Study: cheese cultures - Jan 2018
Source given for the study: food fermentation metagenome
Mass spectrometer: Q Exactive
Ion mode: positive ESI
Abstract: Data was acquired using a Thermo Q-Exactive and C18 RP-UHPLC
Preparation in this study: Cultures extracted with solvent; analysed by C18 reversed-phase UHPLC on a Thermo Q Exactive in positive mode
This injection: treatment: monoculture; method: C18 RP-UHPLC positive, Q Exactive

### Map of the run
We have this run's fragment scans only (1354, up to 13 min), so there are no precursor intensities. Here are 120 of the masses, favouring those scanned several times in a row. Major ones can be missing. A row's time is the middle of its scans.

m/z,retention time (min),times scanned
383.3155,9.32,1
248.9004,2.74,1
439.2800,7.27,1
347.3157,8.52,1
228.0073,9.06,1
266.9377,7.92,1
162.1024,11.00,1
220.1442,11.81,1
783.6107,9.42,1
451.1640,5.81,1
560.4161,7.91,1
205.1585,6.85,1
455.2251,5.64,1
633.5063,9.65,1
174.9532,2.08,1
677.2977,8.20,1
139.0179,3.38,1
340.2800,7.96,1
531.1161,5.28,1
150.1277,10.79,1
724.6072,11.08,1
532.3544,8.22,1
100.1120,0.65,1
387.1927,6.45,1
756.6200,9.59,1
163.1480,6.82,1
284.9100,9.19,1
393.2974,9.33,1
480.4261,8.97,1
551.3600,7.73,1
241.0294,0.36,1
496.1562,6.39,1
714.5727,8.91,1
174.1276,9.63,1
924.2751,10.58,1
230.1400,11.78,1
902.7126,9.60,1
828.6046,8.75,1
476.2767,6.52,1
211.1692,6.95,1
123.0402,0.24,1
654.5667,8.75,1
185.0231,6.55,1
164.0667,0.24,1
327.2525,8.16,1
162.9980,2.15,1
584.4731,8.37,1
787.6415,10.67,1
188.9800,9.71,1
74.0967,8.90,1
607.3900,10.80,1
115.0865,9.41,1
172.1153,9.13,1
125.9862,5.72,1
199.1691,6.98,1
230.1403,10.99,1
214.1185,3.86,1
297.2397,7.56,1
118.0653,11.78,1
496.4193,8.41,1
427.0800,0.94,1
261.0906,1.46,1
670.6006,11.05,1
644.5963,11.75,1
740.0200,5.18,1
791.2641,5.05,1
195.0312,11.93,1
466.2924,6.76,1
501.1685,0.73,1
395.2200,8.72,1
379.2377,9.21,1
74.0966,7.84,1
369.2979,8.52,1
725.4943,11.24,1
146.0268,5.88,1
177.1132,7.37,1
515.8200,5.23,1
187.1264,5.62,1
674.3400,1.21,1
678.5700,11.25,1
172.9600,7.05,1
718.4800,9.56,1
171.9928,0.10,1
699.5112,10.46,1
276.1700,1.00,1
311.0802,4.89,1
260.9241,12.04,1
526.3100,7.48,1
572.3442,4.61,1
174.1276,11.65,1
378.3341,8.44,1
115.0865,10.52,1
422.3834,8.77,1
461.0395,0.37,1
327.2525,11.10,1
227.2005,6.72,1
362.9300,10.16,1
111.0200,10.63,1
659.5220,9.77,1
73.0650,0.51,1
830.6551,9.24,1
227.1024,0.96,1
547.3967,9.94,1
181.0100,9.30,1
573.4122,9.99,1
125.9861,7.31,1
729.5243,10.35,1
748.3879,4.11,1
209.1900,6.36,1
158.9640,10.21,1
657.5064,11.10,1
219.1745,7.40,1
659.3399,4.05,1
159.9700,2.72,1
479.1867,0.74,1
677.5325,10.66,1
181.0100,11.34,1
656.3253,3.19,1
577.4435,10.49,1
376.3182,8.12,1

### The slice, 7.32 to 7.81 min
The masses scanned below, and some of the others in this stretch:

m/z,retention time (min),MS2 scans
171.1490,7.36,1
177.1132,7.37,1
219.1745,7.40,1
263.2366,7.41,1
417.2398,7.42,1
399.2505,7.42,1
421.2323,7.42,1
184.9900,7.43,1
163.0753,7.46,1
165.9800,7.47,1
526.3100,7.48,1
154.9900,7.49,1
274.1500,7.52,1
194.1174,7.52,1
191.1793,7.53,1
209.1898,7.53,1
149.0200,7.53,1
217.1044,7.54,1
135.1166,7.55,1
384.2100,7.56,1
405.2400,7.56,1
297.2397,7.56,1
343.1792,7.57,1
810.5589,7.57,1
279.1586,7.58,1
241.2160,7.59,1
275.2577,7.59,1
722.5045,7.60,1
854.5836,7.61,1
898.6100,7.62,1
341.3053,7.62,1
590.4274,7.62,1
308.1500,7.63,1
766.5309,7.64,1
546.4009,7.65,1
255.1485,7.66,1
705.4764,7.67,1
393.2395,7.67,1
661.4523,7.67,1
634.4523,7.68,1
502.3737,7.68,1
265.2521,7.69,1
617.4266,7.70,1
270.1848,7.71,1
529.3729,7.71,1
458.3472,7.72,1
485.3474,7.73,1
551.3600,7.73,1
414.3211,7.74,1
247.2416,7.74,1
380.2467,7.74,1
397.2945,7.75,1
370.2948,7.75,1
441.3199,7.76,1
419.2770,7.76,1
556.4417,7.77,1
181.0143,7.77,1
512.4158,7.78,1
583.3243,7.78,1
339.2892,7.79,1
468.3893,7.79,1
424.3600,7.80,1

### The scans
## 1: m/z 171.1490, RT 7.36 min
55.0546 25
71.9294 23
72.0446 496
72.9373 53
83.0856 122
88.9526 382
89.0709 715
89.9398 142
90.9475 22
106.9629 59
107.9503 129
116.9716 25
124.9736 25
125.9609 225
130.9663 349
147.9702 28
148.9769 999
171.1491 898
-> Ion formula probably C9H19N2O+.

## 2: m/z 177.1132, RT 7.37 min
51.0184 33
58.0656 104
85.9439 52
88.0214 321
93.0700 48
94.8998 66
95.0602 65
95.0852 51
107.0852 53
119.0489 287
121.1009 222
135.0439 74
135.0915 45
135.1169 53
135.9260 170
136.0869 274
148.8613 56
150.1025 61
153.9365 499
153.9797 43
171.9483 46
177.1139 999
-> Ion formula probably C9H13N4+. This ion alone may not settle the call.

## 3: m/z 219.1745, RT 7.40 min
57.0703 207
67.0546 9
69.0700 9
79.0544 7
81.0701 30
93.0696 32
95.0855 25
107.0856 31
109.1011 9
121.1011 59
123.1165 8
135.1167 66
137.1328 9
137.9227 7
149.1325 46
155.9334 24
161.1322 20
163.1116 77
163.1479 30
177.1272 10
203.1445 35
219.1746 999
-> C15H23O+; most likely C15H22O as [M+H]+. No structure assigned. Confidence 0.85.
Peak formulas, by exact mass:
57.0703 C4H9+
67.0546 C5H7+
69.0700 C5H9+
81.0701 C6H9+
93.0696 C7H9+
95.0855 C7H11+
107.0856 C8H11+
109.1011 C8H13+
121.1011 C9H13+ (C6H10O lost)
123.1165 C9H15+ (C6H8O lost)
135.1167 C10H15+ (C5H8O lost)
137.1328 C10H17+ (C5H6O lost)
149.1325 C11H17+ (C4H6O lost)
161.1322 C12H17+ (C3H6O lost)
163.1116 C11H15O+ (C4H8 lost)
163.1479 C12H19+ (C3H4O lost)
177.1272 C12H17O+ (C3H6 lost)
219.1746 precursor
Possible structures for C15H22O [M+H]+ (probability):
3,5-Di-tert-butylbenzaldehyde, CC(C)(C)c1cc(C=O)cc(C(C)(C)C)c1 0.16
something else 0.84

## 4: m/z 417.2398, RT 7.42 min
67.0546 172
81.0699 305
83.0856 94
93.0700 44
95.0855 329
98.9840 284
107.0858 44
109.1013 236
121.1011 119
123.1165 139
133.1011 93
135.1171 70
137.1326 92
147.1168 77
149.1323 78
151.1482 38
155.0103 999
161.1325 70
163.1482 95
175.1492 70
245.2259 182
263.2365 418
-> Ion formula probably C21H38O6P+. Confidence 0.64.
Peak formulas, by exact mass:
67.0546 C5H7+
81.0699 C6H9+
83.0856 C6H11+
93.0700 C7H9+
95.0855 C7H11+
98.9840 H4O4P+
107.0858 C8H11+
109.1013 C8H13+
121.1011 C9H13+
123.1165 C9H15+
133.1011 C10H13+
135.1171 C10H15+
137.1326 C10H17+
147.1168 C11H15+
149.1323 C11H17+
155.0103 C3H8O5P+
161.1325 C12H17+
163.1482 C12H19+
245.2259 C18H29+
263.2365 C18H31O+
Possible structures for C21H37O6P [M+H]+ (probability):
CPA(18:2(9Z,12Z)/0:0), CCCCCC=CCC=CCCCCCCCC(=O)OCC1COP(=O)(O)O1 0.43
something else 0.57

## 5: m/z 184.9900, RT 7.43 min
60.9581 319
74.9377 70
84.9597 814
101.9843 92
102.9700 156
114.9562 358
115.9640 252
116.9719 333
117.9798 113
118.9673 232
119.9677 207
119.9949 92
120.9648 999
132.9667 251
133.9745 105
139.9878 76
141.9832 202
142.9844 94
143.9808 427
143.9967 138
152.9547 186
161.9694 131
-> Likely inorganic or metal-containing ion. Confidence 0.80.

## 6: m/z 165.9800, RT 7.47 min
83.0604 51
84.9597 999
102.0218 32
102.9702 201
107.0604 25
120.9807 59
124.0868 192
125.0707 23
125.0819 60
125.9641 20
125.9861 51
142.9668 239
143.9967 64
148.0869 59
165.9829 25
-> Likely inorganic or metal-containing ion. Confidence 0.80.

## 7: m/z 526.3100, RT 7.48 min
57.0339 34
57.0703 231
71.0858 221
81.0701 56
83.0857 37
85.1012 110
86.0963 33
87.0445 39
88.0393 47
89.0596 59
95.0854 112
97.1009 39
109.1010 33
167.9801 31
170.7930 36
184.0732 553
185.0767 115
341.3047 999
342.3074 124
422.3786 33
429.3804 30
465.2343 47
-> Small ions: 95.0854 C7H11+, 89.0596 C4H9O2+, 85.1012 C6H13+, 81.0701 C6H9+, 71.0858 C5H11+, 57.0703 C4H9+.

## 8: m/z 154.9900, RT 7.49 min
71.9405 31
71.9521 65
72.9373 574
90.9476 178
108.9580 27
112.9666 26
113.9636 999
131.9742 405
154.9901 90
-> Likely inorganic or metal-containing ion. Confidence 0.80.

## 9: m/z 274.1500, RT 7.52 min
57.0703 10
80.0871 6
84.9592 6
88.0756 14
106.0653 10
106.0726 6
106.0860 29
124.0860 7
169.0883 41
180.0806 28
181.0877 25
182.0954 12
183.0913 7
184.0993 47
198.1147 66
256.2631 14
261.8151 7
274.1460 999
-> Small ions: 106.0860 C4H12NO2+, 57.0703 C4H9+.

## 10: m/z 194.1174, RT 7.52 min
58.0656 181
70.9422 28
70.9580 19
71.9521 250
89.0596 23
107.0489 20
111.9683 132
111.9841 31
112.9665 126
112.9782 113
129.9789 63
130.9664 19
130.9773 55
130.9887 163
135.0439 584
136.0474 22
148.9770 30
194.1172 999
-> C11H16NO2+; most likely C11H16NO2 as [M]+. No structure assigned.

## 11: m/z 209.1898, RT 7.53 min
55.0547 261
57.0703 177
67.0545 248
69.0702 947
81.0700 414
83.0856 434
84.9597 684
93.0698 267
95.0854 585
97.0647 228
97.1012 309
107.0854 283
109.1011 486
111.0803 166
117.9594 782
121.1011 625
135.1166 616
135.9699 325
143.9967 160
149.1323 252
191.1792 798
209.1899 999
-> Tentatively the lipid FA 14:1 (C14H26O2, [M+H-H2O]+). Confidence 0.61.
Peak formulas, by exact mass:
55.0547 C4H7+
57.0703 C4H9+
67.0545 C5H7+
69.0702 C5H9+
81.0700 C6H9+
83.0856 C6H11+
93.0698 C7H9+
95.0854 C7H11+
97.0647 C6H9O+
97.1012 C7H13+
107.0854 C8H11+
109.1011 C8H13+
111.0803 C7H11O+ (C7H14 lost)
121.1011 C9H13+ (C5H12O lost)
135.1166 C10H15+ (C4H10O lost)
149.1323 C11H17+ (C3H8O lost)
191.1792 C14H23+ (H2O lost)
209.1899 precursor

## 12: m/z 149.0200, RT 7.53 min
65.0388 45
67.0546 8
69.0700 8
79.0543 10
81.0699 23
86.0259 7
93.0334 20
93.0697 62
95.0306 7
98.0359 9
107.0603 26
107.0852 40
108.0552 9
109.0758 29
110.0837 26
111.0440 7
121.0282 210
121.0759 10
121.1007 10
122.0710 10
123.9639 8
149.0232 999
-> Small ions: 93.0334 C6H5O+, 65.0388 C5H5+.

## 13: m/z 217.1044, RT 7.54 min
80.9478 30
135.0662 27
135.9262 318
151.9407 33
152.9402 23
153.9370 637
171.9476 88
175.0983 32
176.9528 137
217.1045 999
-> Likely inorganic or metal-containing ion. Confidence 0.80.

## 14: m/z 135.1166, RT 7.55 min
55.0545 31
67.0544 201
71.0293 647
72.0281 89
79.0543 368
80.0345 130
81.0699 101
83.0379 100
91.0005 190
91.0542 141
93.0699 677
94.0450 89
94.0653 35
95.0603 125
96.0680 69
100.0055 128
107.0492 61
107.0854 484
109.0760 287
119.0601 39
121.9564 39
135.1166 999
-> Composition C10H15+; not identified further. Confidence 0.99.
Peak formulas, by exact mass:
55.0545 C4H7+ (C6H8 lost)
67.0544 C5H7+ (C5H8 lost)
79.0543 C6H7+ (C4H8 lost)
81.0699 C6H9+ (C4H6 lost)
91.0542 C7H7+ (C3H8 lost)
93.0699 C7H9+ (C3H6 lost)
107.0854 C8H11+ (C2H4 lost)
135.1166 precursor

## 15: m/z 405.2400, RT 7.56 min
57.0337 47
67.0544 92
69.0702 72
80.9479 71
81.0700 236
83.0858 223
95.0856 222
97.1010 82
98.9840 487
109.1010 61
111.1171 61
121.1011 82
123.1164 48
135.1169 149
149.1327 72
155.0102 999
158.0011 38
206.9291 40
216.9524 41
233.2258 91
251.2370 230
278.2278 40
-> Ion formula probably C20H38O6P+. Confidence 0.64.
Peak formulas, by exact mass:
57.0337 C3H5O+
67.0544 C5H7+
69.0702 C5H9+
81.0700 C6H9+
83.0858 C6H11+
95.0856 C7H11+
97.1010 C7H13+
98.9840 H4O4P+
109.1010 C8H13+
111.1171 C8H15+
121.1011 C9H13+
123.1164 C9H15+
135.1169 C10H15+
149.1327 C11H17+
155.0102 C3H8O5P+
233.2258 C17H29+
251.2370 C17H31O+
Possible structures for C20H37O6P [M+H]+ (probability):
CCCCCCC1CC1CCCCCCCC(=O)OCC1COP(=O)(O)O1 0.18
CCCCCCCC=CCCCCCCCC(=O)OCC1COP(=O)(O)O1 (in silico) 0.09
something else 0.73

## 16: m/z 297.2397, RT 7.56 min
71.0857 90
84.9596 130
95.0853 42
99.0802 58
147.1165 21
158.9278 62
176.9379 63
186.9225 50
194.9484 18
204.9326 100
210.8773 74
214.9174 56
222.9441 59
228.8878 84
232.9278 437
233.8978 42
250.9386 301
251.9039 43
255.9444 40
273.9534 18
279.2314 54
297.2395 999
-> Likely inorganic or metal-containing ion. Confidence 0.80.

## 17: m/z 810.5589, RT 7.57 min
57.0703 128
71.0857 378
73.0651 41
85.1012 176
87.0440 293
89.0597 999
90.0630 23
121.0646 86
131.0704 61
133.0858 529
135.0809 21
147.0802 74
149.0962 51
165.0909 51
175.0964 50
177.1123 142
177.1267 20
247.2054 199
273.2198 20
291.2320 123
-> C41H80NO14+; most likely C41H76O14 as [M+NH4]+. No structure assigned. Confidence 0.93.
Peak formulas, by exact mass:
57.0703 C4H9+
71.0857 C5H11+
73.0651 C4H9O+
85.1012 C6H13+
87.0440 C4H7O2+
89.0597 C4H9O2+
121.0646 C8H9O+
131.0704 C6H11O3+
133.0858 C6H13O3+
147.0802 C10H11O+
149.0962 C10H13O+
165.0909 C10H13O2+
175.0964 C8H15O4+
177.1123 C8H17O4+
247.2054 C17H27O+
291.2320 C19H31O2+
Possible structures for C41H76O14 [M+NH4]+ (probability):
CCCCCCCCCc1ccc(OCCOCCOCCOCCOCCOCCOCCOCCOCCOCCOCCOCCOCCO)cc1 0.46
CCCCCCC(C)(C)c1ccc(OCCOCCOCCOCCOCCOCCOCCOCCOCCOCCOCCOCCOCCO)cc1 0.07
CCC(C)CCC(CC)c1ccc(OCCOCCOCCOCCOCCOCCOCCOCCOCCOCCOCCOCCOCCO)cc1 0.05
CCCCCC(C)(CC)c1ccc(OCCOCCOCCOCCOCCOCCOCCOCCOCCOCCOCCOCCOCCO)cc1 0.04
something else 0.38

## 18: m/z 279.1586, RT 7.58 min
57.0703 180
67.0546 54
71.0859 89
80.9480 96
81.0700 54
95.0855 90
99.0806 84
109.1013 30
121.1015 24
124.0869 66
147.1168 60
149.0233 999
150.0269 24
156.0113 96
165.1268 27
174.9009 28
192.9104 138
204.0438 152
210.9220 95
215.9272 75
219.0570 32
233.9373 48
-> Small ions: 147.1168 C11H15+, 124.0869 C6H10N3+, 99.0806 C6H11O+, 95.0855 C7H11+, 81.0700 C6H9+, 71.0859 C5H11+, 67.0546 C5H7+, 57.0703 C4H9+. Tentative formulas, best first: C16H23O4+ 0.24.

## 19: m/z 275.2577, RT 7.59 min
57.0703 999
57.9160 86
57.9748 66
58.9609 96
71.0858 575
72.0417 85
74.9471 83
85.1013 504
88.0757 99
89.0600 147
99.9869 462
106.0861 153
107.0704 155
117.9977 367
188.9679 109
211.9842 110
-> Ion formula probably C16H35O3+. A better scan would help confirm this. Confidence 0.73.
Peak formulas, by exact mass:
57.0703 C4H9+
71.0858 C5H11+
85.1013 C6H13+
107.0704 C4H11O3+
Possible structures for C16H34O3 [M+H]+ (probability):
2-(2-dodecoxyethoxy)ethanol, CCCCCCCCCCCCOCCOCCO 0.25
2-[2-(9-methylundecoxy)ethoxy]ethanol, CCC(C)CCCCCCCCOCCOCCO 0.03
something else 0.72

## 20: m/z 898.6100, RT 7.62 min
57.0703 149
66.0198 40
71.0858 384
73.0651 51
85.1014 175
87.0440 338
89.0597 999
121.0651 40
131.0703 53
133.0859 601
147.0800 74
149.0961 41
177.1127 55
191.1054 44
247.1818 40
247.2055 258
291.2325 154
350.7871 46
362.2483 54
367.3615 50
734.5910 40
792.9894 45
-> Tentatively CCCCCCCCCc1ccc(OCCOCCOCCOCCOCCOCCOCCOCCOCCOCCOCCOCCOCCOCCOCCO)cc1 or a related isomer (C45H84O16, [M+NH4]+). Confidence 0.52. Class: Phenol ethers.
Peak formulas, by exact mass:
57.0703 C4H9+
71.0858 C5H11+
73.0651 C4H9O+
85.1014 C6H13+
87.0440 C4H7O2+
89.0597 C4H9O2+
131.0703 C6H11O3+
133.0859 C6H13O3+
147.0800 C10H11O+
149.0961 C10H13O+
177.1127 C8H17O4+
247.2055 C17H27O+
291.2325 C19H31O2+
362.2483 C25H32NO+
734.5910 C44H80NO7+
Possible structures for C45H84O16 [M+NH4]+ (probability):
CCCCCCCCCc1ccc(OCCOCCOCCOCCOCCOCCOCCOCCOCCOCCOCCOCCOCCOCCOCCO)cc1 0.38
CCCCCCCCCc1ccccc1OCCOCCOCCOCCOCCOCCOCCOCCOCCOCCOCCOCCOCCOCCOCCO 0.06
CCC(C)CCC(CC)c1ccc(OCCOCCOCCOCCOCCOCCOCCOCCOCCOCCOCCOCCOCCOCCOCCO)cc1 0.04
CCCCCCC(C)(C)c1ccc(OCCOCCOCCOCCOCCOCCOCCOCCOCCOCCOCCOCCOCCOCCOCCO)cc1 0.04
CCCCCC(C)(CC)c1ccc(OCCOCCOCCOCCOCCOCCOCCOCCOCCOCCOCCOCCOCCOCCOCCO)cc1 0.03
something else 0.45

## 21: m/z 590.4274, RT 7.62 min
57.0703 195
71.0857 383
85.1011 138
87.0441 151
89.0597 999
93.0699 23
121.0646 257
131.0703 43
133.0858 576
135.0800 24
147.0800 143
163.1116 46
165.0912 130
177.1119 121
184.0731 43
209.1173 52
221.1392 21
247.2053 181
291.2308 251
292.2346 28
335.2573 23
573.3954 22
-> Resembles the [M+NH4]+ spectrum of Nonoxynol-9 (CCCCCCCCCc1ccc(OCCOCCOCCOCCOCCOCCOCCOCCOCCO)cc1, m/z 634.4525); the precursor differs by -C2H4O. Ion C31H60NO9+, neutral C31H56O9.
Peak formulas, by exact mass:
57.0703 C4H9+
71.0857 C5H11+
85.1011 C6H13+
87.0441 C4H7O2+
93.0699 C7H9+
121.0646 C8H9O+
131.0703 C6H11O3+
135.0800 C9H11O+
147.0800 C10H11O+
163.1116 C11H15O+
165.0912 C10H13O2+
209.1173 C12H17O3+
247.2053 C17H27O+
291.2308 C19H31O2+

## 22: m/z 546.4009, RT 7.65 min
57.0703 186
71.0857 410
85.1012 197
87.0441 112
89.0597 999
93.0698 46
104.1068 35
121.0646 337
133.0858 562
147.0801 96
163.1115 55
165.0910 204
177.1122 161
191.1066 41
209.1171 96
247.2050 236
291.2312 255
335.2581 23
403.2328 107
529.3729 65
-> Tentatively CCCCCCCCCc1ccc(OCCOCCOCCOCCOCCOCCOCCO)cc1 or a related isomer (C29H52O8, [M+NH4]+). Confidence 0.52. Class: Benzene and substituted derivatives.
Peak formulas, by exact mass:
57.0703 C4H9+
71.0857 C5H11+
85.1012 C6H13+
87.0441 C4H7O2+
93.0698 C7H9+
121.0646 C8H9O+
147.0801 C10H11O+
163.1115 C11H15O+
165.0910 C10H13O2+
191.1066 C12H15O2+
209.1171 C12H17O3+
247.2050 C17H27O+
291.2312 C19H31O2+
403.2328 C20H35O8+
529.3729 C29H53O8+ (NH3 lost)
Possible structures for C29H52O8 [M+NH4]+ (probability):
CCCCCCCCCc1ccc(OCCOCCOCCOCCOCCOCCOCCO)cc1 0.22
CCCCCCC(C)(C)c1ccc(OCCOCCOCCOCCOCCOCCOCCO)cc1 0.18
something else 0.60

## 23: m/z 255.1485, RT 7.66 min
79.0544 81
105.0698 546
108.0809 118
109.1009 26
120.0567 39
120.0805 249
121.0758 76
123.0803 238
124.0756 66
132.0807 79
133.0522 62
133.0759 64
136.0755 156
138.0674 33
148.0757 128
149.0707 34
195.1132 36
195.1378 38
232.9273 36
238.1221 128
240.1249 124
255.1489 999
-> C16H19N2O+; most likely C16H18N2O as [M+H]+. No structure assigned. Confidence 0.99.
Peak formulas, by exact mass:
79.0544 C6H7+
105.0698 C8H9+
108.0809 C7H10N+
109.1009 C8H13+
120.0805 C8H10N+
121.0758 C7H9N2+
123.0803 C8H11O+
124.0756 C7H10NO+
132.0807 C9H10N+
133.0522 C8H7NO+•
133.0759 C8H9N2+
136.0755 C8H10NO+
148.0757 C9H10NO+
149.0707 C8H9N2O+
238.1221 C16H16NO+ (NH3 lost)
240.1249 C15H16N2O+•
255.1489 precursor

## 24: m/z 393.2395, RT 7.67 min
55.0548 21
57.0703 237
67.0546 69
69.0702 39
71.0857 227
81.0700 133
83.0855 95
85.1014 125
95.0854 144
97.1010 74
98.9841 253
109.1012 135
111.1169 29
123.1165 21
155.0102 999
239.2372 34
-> Composition C19H38O6P+; not identified further. Confidence 1.00. Class: Glycerophospholipids.
Peak formulas, by exact mass:
57.0703 C4H9+
67.0546 C5H7+
71.0857 C5H11+
81.0700 C6H9+
83.0855 C6H11+
85.1014 C6H13+
95.0854 C7H11+
97.1010 C7H13+
98.9841 H4O4P+
109.1012 C8H13+
155.0102 C3H8O5P+

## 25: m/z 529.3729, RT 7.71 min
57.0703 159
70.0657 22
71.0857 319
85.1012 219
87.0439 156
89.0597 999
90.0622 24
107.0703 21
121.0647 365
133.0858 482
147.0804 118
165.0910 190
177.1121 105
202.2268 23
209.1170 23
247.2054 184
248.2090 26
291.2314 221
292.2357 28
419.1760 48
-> Elutes with scan 22, and together they fit one molecule, C29H52O8, as [M+NH4]+ there and [M+H]+ here. The ion is then C29H53O8+.
Peak formulas, by exact mass:
57.0703 C4H9+
71.0857 C5H11+
85.1012 C6H13+
87.0439 C4H7O2+
121.0647 C8H9O+
147.0804 C10H11O+
165.0910 C10H13O2+
247.2054 C17H27O+
291.2314 C19H31O2+
Possible structures for C29H52O8 [M+H]+ (probability):
CCCCCCCCCc1ccc(OCCOCCOCCOCCOCCOCCOCCO)cc1 0.43
CCCCCCC(C)(C)c1ccc(OCCOCCOCCOCCOCCOCCOCCO)cc1 0.05
CCCCCCCCCc1ccccc1OCCOCCOCCOCCOCCOCCOCCO 0.03
something else 0.49

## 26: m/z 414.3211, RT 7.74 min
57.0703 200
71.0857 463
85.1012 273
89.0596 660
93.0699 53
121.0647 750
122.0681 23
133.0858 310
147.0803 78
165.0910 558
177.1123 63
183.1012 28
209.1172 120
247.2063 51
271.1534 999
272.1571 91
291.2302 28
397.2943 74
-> Tentatively nonoxynol 4, CCCCCCCCCc1ccc(OCCOCCOCCOCCO)cc1 or a related isomer (C23H40O5, [M+NH4]+). Confidence 0.51.
Peak formulas, by exact mass:
57.0703 C4H9+
71.0857 C5H11+
85.1012 C6H13+
93.0699 C7H9+
121.0647 C8H9O+
147.0803 C10H11O+
165.0910 C10H13O2+
209.1172 C12H17O3+
271.1534 C14H23O5+
397.2943 C23H41O5+ (NH3 lost)

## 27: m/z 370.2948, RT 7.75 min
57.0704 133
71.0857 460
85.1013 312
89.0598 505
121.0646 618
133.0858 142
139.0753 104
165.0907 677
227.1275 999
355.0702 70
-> C21H40NO4+; most likely C21H36O4 as [M+NH4]+. No structure assigned. Confidence 0.96. Class: Phenol ethers.
Peak formulas, by exact mass:
57.0704 C4H9+
71.0857 C5H11+
85.1013 C6H13+
121.0646 C8H9O+
139.0753 C8H11O2+
165.0907 C10H13O2+
227.1275 C12H19O4+
Possible structures for C21H36O4 [M+NH4]+ (probability):
CCCCCCC(C)(C)c1ccc(OCCOCCOCCO)cc1 0.29
something else 0.71

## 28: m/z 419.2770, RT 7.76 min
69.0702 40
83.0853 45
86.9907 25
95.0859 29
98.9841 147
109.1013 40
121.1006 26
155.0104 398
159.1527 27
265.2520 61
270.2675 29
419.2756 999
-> Elutes with scan 26, and together they fit one molecule, C23H40O5, as [M+NH4]+ there and [M+Na]+ here. That would make the ion C23H40NaO5+.
Peak formulas, by exact mass:
69.0702 C5H9+
83.0853 C6H11+
95.0859 C7H11+
109.1013 C8H13+
121.1006 C9H13+
265.2520 C18H33O+
419.2756 precursor

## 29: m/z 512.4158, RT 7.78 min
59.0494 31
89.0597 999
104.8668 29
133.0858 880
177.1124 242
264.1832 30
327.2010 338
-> C26H58NO8+; most likely C26H54O8 as [M+NH4]+. No structure assigned. Confidence 0.96.
Peak formulas, by exact mass:
89.0597 C4H9O2+
133.0858 C6H13O3+
177.1124 C8H17O4+
327.2010 C14H31O8+

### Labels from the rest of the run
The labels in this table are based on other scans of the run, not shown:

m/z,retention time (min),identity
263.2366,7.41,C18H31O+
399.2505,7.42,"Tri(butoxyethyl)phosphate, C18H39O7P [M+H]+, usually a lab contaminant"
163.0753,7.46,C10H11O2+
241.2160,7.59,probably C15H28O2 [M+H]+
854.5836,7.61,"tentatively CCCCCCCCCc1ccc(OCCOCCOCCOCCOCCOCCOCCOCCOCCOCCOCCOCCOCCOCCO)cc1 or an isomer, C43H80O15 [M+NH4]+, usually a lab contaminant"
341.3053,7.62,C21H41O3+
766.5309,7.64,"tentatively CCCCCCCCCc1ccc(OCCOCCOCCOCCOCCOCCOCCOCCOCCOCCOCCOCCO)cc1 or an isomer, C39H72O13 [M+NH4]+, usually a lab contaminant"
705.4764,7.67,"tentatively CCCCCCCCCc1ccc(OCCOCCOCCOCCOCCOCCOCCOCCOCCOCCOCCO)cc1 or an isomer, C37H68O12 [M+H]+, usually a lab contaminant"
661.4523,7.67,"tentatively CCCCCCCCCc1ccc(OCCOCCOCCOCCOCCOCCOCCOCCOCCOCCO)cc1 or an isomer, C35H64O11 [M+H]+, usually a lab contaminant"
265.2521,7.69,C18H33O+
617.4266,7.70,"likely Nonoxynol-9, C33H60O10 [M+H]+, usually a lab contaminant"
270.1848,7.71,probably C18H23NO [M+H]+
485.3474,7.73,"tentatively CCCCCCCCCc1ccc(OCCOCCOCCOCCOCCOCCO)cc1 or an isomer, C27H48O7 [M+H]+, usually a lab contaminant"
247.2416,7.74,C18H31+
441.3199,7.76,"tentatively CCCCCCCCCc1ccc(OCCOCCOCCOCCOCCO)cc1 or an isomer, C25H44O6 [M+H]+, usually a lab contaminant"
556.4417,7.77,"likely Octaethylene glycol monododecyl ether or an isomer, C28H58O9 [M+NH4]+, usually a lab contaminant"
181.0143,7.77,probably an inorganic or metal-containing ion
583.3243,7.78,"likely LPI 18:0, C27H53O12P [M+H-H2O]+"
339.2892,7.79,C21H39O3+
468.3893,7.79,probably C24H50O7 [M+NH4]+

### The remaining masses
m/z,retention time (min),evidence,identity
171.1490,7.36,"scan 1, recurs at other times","tentatively C9H19N2O+ (perhaps background, or a peak's tail)"
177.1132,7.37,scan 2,tentatively C9H13N4+
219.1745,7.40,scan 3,probably C15H22O [M+H]+
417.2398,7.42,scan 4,tentatively C21H38O6P+
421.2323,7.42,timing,"probably [M+Na]+ of the molecule that gives 399.2505 (Tri(butoxyethyl)phosphate), usually a lab contaminant"
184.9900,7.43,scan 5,probably an inorganic or metal-containing ion
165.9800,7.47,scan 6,probably an inorganic or metal-containing ion
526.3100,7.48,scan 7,unlabelled
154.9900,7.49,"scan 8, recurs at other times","probably an inorganic or metal-containing ion (perhaps background, or a peak's tail)"
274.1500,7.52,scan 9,unlabelled
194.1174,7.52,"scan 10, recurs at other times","probably C11H16NO2 [M]+ (perhaps background, or a peak's tail)"
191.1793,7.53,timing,probably [M+H-2H2O]+ of the molecule that gives 209.1898 (tentatively FA 14:1)
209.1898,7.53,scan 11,"tentatively FA 14:1, C14H26O2 [M+H-H2O]+"
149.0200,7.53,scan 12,unlabelled
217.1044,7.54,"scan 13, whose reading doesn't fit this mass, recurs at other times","unlabelled (perhaps background, or a peak's tail)"
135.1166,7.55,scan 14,C10H15+
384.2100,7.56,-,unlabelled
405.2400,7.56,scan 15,tentatively C20H38O6P+
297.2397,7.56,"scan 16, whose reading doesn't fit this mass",unlabelled
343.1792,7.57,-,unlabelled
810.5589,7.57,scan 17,"probably C41H76O14 [M+NH4]+, in a PEG-type series, so probably a contaminant"
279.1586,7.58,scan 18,unlabelled
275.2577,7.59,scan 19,tentatively C16H35O3+
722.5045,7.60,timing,"probably [M+NH4]+ of the molecule that gives 705.4764 (C37H68O12), usually a lab contaminant"
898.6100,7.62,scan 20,"tentatively CCCCCCCCCc1ccc(OCCOCCOCCOCCOCCOCCOCCOCCOCCOCCOCCOCCOCCOCCOCCO)cc1 or an isomer, C45H84O16 [M+NH4]+, usually a lab contaminant"
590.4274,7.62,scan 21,"probably C31H56O9 [M+NH4]+, in a PEG-type series, so probably a contaminant"
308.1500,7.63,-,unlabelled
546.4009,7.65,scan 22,"tentatively CCCCCCCCCc1ccc(OCCOCCOCCOCCOCCOCCOCCO)cc1 or an isomer, C29H52O8 [M+NH4]+, usually a lab contaminant"
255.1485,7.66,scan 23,probably C16H18N2O [M+H]+
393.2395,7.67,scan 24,C19H38O6P+
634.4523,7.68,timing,"probably [M+NH4]+ of the molecule that gives 617.4266 (likely Nonoxynol-9), usually a lab contaminant"
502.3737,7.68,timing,"probably [M+NH4]+ of the molecule that gives 485.3474 (tentatively CCCCCCCCCc1ccc(OCCOCCOCCOCCOCCOCCO)cc1 or an isomer), usually a lab contaminant"
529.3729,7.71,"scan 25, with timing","probably [M+H]+ of the molecule that gives 546.4009 (tentatively CCCCCCCCCc1ccc(OCCOCCOCCOCCOCCOCCOCCO)cc1 or an isomer), usually a lab contaminant"
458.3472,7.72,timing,"probably [M+NH4]+ of the molecule that gives 441.3199 (tentatively CCCCCCCCCc1ccc(OCCOCCOCCOCCOCCO)cc1 or an isomer), usually a lab contaminant"
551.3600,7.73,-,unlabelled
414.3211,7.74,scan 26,"tentatively nonoxynol 4 or an isomer, C23H40O5 [M+NH4]+, usually a lab contaminant"
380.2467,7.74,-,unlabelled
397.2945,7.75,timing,"probably [M+H]+ of the molecule that gives 414.3211 (tentatively nonoxynol 4 or an isomer), usually a lab contaminant"
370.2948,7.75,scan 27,"probably C21H36O4 [M+NH4]+, in a PEG-type series, so probably a contaminant"
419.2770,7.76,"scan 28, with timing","probably [M+Na]+ of the molecule that gives 414.3211 (tentatively nonoxynol 4 or an isomer), usually a lab contaminant"
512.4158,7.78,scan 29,probably C26H54O8 [M+NH4]+
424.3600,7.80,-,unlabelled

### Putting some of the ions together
- At 7.42 min, 2 masses probably come from one molecule, Tri(butoxyethyl)phosphate (C18H39O7P), usually a lab contaminant: 399.2505 [M+H]+ and 421.2323 [M+Na]+.
- At 7.53 min, 2 masses probably come from one molecule, tentatively FA 14:1 (C14H26O2): 209.1898 [M+H-H2O]+ and 191.1793 [M+H-2H2O]+.
- At 7.65 min, 2 masses probably come from one molecule, tentatively CCCCCCCCCc1ccc(OCCOCCOCCOCCOCCOCCOCCO)cc1 or an isomer (C29H52O8), usually a lab contaminant: 546.4009 [M+NH4]+ and 529.3729 [M+H]+.
- At 7.67 min, 2 masses probably come from one molecule, tentatively CCCCCCCCCc1ccc(OCCOCCOCCOCCOCCOCCOCCOCCOCCOCCOCCO)cc1 or an isomer (C37H68O12), usually a lab contaminant: 705.4764 [M+H]+ and 722.5045 [M+NH4]+.
- At 7.70 min, 2 masses probably come from one molecule, likely Nonoxynol-9 (C33H60O10), usually a lab contaminant: 617.4266 [M+H]+ and 634.4523 [M+NH4]+.
- At 7.73 min, 2 masses probably come from one molecule, tentatively CCCCCCCCCc1ccc(OCCOCCOCCOCCOCCOCCO)cc1 or an isomer (C27H48O7), usually a lab contaminant: 485.3474 [M+H]+ and 502.3737 [M+NH4]+.
- At 7.74 min, 3 masses probably come from one molecule, tentatively nonoxynol 4 or an isomer (C23H40O5), usually a lab contaminant: 414.3211 [M+NH4]+, 397.2945 [M+H]+ and 419.2770 [M+Na]+.
- At 7.76 min, 2 masses probably come from one molecule, tentatively CCCCCCCCCc1ccc(OCCOCCOCCOCCOCCO)cc1 or an isomer (C25H44O6), usually a lab contaminant: 441.3199 [M+H]+ and 458.3472 [M+NH4]+.